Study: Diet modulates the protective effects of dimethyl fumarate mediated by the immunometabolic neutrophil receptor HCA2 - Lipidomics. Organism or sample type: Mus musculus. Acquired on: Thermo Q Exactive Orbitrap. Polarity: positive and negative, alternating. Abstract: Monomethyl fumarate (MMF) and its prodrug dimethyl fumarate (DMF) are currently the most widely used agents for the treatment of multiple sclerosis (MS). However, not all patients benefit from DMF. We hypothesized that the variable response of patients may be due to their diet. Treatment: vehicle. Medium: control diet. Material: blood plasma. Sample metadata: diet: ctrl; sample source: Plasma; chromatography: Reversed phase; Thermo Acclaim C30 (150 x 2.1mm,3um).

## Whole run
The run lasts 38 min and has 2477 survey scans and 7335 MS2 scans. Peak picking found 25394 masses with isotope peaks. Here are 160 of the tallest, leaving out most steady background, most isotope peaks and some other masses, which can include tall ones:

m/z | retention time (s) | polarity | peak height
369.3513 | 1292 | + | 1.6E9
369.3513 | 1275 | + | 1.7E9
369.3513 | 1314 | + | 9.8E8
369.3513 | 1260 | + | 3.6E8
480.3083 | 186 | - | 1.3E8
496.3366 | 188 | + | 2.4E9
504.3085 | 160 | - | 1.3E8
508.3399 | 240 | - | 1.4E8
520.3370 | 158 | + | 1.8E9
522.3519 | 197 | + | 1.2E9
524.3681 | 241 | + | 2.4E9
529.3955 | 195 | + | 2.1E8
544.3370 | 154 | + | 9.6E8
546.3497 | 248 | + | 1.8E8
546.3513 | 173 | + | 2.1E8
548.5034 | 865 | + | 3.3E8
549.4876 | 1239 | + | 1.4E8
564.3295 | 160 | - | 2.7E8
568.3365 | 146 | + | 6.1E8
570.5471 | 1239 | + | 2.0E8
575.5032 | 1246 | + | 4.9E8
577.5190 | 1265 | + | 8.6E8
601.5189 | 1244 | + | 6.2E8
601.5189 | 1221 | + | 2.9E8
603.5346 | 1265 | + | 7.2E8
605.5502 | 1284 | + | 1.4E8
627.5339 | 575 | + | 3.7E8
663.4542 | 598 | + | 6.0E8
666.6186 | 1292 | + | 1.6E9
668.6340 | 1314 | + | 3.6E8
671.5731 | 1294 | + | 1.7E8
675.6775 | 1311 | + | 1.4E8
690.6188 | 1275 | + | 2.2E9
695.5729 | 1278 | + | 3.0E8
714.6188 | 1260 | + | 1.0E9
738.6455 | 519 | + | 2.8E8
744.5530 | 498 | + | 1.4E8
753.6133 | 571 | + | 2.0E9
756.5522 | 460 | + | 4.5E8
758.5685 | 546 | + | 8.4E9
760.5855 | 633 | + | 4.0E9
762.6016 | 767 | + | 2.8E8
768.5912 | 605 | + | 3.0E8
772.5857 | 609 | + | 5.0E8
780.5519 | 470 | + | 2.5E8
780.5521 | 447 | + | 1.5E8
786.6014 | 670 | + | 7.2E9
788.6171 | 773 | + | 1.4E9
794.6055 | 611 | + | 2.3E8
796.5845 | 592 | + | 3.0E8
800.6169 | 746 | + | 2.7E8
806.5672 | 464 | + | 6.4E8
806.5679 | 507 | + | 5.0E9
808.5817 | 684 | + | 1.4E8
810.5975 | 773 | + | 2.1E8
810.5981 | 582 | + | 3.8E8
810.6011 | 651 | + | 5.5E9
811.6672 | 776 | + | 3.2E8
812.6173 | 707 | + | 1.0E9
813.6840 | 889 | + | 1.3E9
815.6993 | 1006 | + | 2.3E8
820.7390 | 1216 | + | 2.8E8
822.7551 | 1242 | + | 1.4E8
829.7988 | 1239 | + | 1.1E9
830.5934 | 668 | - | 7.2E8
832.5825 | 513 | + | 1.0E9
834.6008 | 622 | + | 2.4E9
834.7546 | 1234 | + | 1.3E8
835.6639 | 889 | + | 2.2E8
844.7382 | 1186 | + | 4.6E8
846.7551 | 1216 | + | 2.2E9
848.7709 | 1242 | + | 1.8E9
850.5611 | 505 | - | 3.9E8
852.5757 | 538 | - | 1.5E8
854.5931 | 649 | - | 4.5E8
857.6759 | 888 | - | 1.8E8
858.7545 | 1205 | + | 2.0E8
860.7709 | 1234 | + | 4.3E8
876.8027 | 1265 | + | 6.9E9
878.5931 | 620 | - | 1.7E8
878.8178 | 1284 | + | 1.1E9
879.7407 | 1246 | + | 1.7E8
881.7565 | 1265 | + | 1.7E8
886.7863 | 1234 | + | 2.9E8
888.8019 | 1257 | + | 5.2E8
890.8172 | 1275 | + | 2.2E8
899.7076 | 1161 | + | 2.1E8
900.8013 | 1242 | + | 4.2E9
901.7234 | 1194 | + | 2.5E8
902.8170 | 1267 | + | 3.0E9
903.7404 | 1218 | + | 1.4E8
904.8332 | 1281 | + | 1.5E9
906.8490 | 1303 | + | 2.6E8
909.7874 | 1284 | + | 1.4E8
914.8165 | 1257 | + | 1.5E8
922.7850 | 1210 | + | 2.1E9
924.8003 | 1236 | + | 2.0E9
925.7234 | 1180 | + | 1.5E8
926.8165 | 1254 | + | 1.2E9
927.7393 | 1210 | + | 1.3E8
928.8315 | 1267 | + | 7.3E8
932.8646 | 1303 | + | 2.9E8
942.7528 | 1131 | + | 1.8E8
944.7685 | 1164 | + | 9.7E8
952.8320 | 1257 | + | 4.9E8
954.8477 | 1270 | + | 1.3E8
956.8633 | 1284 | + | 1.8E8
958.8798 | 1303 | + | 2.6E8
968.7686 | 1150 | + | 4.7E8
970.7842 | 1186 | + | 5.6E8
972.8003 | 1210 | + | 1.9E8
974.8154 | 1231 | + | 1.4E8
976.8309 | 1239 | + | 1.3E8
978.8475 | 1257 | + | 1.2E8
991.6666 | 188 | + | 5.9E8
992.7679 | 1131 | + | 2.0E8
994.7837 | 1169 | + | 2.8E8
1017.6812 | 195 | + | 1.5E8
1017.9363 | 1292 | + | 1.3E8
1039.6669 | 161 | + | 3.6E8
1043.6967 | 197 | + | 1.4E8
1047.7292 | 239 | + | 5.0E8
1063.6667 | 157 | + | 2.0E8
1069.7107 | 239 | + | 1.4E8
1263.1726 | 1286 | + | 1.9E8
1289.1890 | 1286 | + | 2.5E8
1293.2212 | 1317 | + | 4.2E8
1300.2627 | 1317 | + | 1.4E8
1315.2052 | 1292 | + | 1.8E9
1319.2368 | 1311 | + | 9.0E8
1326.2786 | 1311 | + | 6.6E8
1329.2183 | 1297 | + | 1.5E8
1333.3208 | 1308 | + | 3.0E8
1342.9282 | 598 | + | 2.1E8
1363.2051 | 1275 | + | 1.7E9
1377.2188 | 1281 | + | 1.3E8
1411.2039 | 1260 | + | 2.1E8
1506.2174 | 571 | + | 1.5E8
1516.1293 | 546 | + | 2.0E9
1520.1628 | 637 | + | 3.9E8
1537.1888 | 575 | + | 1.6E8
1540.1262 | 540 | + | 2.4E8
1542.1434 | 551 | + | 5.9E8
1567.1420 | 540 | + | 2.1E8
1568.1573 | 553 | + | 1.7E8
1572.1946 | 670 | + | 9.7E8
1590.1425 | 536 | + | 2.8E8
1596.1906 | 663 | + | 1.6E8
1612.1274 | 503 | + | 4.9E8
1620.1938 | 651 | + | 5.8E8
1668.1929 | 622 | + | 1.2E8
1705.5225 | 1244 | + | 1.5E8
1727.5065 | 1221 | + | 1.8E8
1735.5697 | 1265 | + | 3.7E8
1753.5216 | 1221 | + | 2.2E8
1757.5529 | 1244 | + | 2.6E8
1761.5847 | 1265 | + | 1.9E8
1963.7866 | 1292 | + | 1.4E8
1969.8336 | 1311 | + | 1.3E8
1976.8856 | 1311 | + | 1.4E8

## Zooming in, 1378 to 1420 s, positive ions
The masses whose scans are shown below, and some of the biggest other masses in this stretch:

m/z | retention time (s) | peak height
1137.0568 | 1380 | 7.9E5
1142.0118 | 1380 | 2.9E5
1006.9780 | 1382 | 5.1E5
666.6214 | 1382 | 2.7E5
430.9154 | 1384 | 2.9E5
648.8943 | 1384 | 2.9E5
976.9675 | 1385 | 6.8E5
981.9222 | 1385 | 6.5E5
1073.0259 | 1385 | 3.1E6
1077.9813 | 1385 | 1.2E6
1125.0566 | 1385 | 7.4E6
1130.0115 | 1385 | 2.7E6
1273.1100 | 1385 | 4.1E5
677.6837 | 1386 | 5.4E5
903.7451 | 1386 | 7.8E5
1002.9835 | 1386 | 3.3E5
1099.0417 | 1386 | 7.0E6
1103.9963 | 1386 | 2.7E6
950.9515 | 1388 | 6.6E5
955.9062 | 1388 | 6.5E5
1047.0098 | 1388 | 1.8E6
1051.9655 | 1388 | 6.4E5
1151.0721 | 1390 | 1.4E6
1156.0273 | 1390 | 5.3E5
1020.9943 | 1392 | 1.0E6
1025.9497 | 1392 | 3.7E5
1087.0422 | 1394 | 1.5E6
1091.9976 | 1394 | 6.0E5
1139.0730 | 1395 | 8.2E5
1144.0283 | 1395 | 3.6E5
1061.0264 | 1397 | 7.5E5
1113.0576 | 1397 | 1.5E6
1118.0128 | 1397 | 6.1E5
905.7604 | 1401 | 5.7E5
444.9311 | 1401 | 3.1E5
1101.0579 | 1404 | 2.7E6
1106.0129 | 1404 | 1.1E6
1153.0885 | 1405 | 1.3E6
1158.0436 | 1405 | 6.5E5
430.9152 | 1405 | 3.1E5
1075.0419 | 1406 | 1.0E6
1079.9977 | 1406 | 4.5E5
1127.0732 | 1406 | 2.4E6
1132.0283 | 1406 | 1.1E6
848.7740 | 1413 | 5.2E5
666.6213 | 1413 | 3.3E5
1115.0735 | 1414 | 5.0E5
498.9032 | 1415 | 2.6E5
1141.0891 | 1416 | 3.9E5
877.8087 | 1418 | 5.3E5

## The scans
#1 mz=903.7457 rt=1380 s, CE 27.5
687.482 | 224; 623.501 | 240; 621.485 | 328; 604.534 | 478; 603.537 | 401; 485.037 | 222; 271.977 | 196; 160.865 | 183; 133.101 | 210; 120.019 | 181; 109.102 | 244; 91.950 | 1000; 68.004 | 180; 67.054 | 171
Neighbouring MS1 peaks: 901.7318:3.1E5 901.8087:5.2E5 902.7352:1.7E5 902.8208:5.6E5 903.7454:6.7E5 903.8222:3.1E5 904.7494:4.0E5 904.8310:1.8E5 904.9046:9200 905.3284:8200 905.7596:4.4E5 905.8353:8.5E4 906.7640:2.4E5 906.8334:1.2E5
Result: Tentative composition C57H100NaO6+. This ion alone may not settle the call.

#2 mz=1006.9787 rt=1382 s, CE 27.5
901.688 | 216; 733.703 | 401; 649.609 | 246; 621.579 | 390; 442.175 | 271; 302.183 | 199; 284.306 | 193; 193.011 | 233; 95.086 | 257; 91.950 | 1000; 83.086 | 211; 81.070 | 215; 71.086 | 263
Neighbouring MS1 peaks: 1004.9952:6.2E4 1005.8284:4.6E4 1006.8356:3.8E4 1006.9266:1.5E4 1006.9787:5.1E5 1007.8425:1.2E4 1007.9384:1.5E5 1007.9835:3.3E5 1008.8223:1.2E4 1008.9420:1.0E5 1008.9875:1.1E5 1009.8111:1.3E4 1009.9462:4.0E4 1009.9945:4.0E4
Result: Small ions: 95.086 C7H11+, 83.086 C6H11+, 81.070 C6H9+, 71.086 C5H11+.

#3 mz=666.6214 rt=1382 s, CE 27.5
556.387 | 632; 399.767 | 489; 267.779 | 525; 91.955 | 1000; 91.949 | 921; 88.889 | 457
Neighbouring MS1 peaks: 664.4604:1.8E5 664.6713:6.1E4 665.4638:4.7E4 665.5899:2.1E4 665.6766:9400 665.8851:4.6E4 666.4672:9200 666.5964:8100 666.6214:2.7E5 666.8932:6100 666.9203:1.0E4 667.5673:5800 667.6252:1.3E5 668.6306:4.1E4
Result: Likely inorganic or metal-containing ion. (p = 0.65)

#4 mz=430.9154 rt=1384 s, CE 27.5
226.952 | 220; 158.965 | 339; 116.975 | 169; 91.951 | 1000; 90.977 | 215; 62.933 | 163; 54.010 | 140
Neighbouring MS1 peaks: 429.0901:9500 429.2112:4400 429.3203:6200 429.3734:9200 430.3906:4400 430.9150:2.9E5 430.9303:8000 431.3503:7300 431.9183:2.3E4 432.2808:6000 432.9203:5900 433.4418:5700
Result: Likely salt cluster ion. (p = 0.80)

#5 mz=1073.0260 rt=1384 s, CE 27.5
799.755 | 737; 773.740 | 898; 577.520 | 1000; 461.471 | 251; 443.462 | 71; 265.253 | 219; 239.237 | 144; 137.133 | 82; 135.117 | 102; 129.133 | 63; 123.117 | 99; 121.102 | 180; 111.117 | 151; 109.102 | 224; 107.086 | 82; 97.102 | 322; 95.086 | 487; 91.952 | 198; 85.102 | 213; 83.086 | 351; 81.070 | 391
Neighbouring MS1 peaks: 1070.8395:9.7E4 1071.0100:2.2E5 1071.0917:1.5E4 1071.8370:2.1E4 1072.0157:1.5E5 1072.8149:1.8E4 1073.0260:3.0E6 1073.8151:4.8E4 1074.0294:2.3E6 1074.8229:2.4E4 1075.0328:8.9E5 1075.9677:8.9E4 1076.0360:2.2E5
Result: Ion formula C69H134NO6+; adduct and structure open. (p = 0.99). Class: Glycerolipids.
Fragment ions: 81.070 C6H9+; 83.086 C6H11+; 85.102 C6H13+; 95.086 C7H11+; 97.102 C7H13+; 107.086 C8H11+; 109.102 C8H13+; 111.117 C8H15+; 121.102 C9H13+; 123.117 C9H15+; 135.117 C10H15+; 137.133 C10H17+; 239.237 C16H31O+; 265.253 C18H33O+; 443.462 C32H59+; 461.471 C32H61O+; 773.740 C51H97O4+; 799.755 C53H99O4+

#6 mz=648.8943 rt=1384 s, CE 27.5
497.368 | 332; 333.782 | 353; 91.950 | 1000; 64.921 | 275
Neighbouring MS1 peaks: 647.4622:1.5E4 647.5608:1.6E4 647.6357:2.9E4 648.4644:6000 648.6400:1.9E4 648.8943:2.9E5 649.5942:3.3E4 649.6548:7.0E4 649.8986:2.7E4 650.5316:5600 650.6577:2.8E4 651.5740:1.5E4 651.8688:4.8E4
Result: Likely inorganic or metal-containing ion. (p = 0.65)

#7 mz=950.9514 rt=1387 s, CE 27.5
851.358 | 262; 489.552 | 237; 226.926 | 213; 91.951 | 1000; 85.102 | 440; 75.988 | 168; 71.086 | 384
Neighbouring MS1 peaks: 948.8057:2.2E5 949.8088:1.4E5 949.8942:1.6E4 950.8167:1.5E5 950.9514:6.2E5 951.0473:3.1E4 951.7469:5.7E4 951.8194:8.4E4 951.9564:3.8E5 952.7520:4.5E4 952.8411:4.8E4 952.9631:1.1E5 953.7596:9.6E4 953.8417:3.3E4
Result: Small ions: 85.102 C6H13+, 71.086 C5H11+.

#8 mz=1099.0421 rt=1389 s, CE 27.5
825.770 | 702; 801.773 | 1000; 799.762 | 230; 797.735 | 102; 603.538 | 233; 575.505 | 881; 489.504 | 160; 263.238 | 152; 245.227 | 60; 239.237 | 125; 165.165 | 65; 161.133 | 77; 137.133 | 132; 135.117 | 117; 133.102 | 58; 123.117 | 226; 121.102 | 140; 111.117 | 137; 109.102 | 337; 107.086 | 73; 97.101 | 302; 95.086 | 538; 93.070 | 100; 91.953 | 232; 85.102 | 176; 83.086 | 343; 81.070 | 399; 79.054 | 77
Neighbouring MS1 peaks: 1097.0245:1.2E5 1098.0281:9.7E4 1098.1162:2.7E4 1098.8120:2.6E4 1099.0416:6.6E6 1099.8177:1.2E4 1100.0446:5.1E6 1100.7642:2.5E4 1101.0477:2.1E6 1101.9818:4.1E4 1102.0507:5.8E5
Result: Tentative composition C71H136NO6+.
Fragment ions: 79.054 C6H7+; 81.070 C6H9+; 83.086 C6H11+; 85.102 C6H13+; 93.070 C7H9+; 95.086 C7H11+; 97.101 C7H13+; 107.086 C8H11+; 109.102 C8H13+; 111.117 C8H15+; 121.102 C9H13+; 123.117 C9H15+; 133.102 C10H13+; 135.117 C10H15+; 137.133 C10H17+; 161.133 C12H17+; 165.165 C12H21+; 239.237 C16H31O+; 245.227 C18H29+; 263.238 C18H31O+; 489.504 C34H65O+; 797.735 C53H97O4+; 799.762 C53H99O4+; 801.773 C53H101O4+; 825.770 C55H101O4+

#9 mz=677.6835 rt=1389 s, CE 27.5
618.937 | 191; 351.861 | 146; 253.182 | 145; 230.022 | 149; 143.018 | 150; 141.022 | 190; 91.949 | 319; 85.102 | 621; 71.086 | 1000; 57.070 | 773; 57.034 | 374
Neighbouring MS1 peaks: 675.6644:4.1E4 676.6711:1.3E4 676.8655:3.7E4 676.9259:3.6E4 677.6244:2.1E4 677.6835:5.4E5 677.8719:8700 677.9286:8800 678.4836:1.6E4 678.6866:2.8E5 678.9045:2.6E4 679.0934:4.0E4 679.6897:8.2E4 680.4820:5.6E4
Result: Ranked ion formulas (unconfirmed): C45H89O3+ 0.65. Top candidate: [M+H]+ of C45H88O3. Assuming C45H89O3+: fragment formulas: 85.102 C6H13+, 71.086 C5H11+, 57.070 C4H9+, 57.034 C3H5O+.

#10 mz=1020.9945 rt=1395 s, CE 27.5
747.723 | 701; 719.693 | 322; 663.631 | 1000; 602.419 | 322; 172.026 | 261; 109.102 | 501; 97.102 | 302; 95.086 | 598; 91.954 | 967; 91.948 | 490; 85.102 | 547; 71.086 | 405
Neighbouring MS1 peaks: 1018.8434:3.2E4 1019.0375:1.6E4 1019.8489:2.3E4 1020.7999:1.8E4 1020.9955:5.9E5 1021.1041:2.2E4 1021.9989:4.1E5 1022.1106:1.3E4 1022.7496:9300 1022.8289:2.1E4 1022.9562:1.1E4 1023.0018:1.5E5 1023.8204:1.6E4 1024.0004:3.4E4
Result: Level 3: TG 62:0 | C65H126O6 | [M+NH4]+. Only the total of carbons and double bonds is known.
Fragment ions: 71.086 C5H11+; 85.102 C6H13+; 95.086 C7H11+; 97.102 C7H13+; 109.102 C8H13+; 663.631 C43H83O4+; 719.693 C47H91O4+; 747.723 C49H95O4+

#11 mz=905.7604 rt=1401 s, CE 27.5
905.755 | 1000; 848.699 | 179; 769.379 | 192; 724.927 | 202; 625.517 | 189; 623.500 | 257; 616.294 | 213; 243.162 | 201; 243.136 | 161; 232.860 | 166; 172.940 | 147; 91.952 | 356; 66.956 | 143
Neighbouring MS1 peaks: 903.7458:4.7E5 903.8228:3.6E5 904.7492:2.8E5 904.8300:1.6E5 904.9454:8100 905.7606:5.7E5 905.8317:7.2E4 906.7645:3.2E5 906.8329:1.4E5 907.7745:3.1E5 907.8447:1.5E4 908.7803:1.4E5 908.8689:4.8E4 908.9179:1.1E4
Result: Tentative composition C57H102NaO6+. This ion alone may not settle the call.

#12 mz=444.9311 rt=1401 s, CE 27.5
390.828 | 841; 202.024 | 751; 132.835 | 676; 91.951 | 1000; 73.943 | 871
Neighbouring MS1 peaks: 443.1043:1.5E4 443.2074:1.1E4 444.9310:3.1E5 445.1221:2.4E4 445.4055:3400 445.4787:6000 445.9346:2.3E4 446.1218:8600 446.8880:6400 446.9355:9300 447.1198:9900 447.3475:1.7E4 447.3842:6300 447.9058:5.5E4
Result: Likely inorganic or metal-containing ion. (p = 0.65)

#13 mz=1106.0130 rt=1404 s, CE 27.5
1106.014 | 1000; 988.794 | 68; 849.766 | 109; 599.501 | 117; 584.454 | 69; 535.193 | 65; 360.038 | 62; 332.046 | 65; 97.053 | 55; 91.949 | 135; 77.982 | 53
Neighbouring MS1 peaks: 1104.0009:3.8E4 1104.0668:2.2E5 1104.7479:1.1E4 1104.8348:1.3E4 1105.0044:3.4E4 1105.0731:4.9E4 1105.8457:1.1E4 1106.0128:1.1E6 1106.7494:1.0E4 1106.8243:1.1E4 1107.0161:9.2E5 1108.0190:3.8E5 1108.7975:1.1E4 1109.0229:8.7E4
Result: Ion formula C71H134NaO6+; adduct and structure open. This ion alone may not settle the call.

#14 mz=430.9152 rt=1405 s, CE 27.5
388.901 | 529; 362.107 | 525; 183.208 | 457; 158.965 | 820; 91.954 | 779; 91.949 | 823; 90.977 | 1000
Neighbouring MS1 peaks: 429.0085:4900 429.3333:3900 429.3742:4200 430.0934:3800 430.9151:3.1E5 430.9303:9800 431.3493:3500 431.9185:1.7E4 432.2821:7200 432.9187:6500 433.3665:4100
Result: Likely salt cluster ion. (p = 0.80)

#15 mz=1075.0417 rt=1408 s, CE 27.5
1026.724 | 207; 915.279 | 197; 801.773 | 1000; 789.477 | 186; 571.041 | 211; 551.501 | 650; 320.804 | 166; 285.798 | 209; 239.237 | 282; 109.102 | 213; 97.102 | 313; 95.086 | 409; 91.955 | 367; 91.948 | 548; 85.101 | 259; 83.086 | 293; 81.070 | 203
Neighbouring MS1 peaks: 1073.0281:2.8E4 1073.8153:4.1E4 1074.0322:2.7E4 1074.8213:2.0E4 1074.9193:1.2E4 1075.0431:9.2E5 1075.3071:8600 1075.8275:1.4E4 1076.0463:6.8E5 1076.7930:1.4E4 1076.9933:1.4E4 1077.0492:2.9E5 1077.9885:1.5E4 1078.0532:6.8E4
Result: Small ions: 109.102 C8H13+, 97.102 C7H13+, 95.086 C7H11+, 85.101 C6H13+, 83.086 C6H11+, 81.070 C6H9+.

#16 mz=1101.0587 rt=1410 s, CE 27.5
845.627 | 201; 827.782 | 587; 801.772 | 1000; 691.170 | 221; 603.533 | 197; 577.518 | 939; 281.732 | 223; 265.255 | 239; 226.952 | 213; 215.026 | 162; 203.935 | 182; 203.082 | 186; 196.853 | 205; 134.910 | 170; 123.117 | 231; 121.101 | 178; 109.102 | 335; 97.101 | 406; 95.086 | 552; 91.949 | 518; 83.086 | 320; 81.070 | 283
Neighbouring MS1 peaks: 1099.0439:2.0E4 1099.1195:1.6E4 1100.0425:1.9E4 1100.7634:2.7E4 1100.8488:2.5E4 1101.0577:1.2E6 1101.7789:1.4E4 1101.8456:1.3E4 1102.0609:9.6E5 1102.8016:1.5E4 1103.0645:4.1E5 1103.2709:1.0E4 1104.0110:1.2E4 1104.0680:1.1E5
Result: Tentative composition C71H138NO6+.
Fragment ions: 81.070 C6H9+; 83.086 C6H11+; 95.086 C7H11+; 97.101 C7H13+; 109.102 C8H13+; 121.101 C9H13+; 123.117 C9H15+; 265.255 C18H33O+; 801.772 C53H101O4+; 827.782 C55H103O4+

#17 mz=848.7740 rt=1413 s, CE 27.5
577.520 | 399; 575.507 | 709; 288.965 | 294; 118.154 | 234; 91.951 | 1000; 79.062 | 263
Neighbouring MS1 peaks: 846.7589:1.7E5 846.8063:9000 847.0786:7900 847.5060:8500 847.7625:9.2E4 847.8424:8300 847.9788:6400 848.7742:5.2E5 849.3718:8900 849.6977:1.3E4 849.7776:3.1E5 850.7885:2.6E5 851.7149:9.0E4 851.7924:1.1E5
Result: Tentative composition C53H102NO6+. Much of the strong signal is not assigned to this ion.

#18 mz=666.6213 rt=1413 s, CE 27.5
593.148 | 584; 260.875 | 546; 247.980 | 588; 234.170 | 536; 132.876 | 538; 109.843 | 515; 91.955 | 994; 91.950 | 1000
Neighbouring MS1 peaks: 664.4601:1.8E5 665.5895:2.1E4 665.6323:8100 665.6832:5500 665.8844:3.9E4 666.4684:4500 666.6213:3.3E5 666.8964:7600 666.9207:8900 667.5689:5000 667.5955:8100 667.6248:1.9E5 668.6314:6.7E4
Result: Likely inorganic or metal-containing ion. (p = 0.65)

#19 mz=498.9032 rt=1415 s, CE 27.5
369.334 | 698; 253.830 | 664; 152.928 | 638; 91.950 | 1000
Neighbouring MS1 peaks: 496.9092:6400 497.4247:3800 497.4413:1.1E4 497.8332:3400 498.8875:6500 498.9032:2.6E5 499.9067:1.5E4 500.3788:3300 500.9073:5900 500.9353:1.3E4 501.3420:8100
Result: Likely salt cluster ion. (p = 0.65)

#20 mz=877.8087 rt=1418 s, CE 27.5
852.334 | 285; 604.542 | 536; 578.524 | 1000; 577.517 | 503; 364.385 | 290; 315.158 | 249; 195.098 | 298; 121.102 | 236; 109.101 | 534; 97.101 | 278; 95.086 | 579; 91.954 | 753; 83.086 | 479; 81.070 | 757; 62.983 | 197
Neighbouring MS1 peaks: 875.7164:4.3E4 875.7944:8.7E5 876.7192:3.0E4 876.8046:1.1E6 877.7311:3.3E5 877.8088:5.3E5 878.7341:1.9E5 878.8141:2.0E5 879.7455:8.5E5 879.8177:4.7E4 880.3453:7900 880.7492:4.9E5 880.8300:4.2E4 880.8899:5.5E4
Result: Ion formula C55H106NO6+; adduct and structure open. (p = 0.90) Class: Glycerolipids. The selected precursor is its M+1 isotope peak.

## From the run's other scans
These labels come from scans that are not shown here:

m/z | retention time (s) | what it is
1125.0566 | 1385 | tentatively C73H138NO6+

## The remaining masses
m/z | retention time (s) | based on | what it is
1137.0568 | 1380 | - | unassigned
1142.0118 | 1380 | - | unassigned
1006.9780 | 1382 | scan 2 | unassigned
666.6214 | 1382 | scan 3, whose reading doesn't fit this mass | unassigned
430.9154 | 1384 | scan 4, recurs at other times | probably a salt cluster ion (perhaps background, or a peak's tail)
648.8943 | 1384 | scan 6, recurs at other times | probably an inorganic or metal-containing ion (perhaps background, or a peak's tail)
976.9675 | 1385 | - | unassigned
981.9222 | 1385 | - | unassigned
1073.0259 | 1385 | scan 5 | C69H134NO6+
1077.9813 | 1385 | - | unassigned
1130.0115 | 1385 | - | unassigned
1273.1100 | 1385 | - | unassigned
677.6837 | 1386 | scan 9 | unassigned
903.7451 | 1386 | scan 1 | tentatively C57H100NaO6+
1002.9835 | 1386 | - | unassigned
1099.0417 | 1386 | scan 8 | tentatively C71H136NO6+
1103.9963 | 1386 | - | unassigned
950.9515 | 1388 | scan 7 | unassigned
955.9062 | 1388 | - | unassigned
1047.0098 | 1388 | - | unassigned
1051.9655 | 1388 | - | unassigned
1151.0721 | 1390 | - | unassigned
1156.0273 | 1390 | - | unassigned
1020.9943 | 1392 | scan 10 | TG 62:0, C65H126O6 [M+NH4]+
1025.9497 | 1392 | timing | probably [M+Na]+ of the molecule that gives 1020.9943 (TG 62:0)
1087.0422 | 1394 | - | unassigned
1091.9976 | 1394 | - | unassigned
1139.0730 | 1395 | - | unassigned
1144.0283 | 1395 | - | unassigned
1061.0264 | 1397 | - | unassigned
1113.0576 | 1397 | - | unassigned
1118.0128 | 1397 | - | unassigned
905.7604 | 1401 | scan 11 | tentatively C57H102NaO6+
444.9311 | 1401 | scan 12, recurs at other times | probably an inorganic or metal-containing ion (perhaps background, or a peak's tail)
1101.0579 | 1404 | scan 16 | tentatively C71H138NO6+
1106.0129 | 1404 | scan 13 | probably C71H134NaO6+
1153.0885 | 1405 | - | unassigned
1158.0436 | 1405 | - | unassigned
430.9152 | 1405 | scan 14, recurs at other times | probably a salt cluster ion (perhaps background, or a peak's tail)
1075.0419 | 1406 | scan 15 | unassigned
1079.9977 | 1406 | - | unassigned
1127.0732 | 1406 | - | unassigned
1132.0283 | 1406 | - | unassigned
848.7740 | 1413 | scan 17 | tentatively C53H102NO6+ (the spectrum may be mixed)
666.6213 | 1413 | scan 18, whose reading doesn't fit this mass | unassigned
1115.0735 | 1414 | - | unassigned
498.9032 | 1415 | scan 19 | probably a salt cluster ion
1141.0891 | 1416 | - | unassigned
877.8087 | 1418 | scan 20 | perhaps an isotope peak of C55H106NO6+

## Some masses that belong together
- At 1392 s, 2 masses probably come from one molecule, TG 62:0 (C65H126O6): 1020.9943 [M+NH4]+ and 1025.9497 [M+Na]+.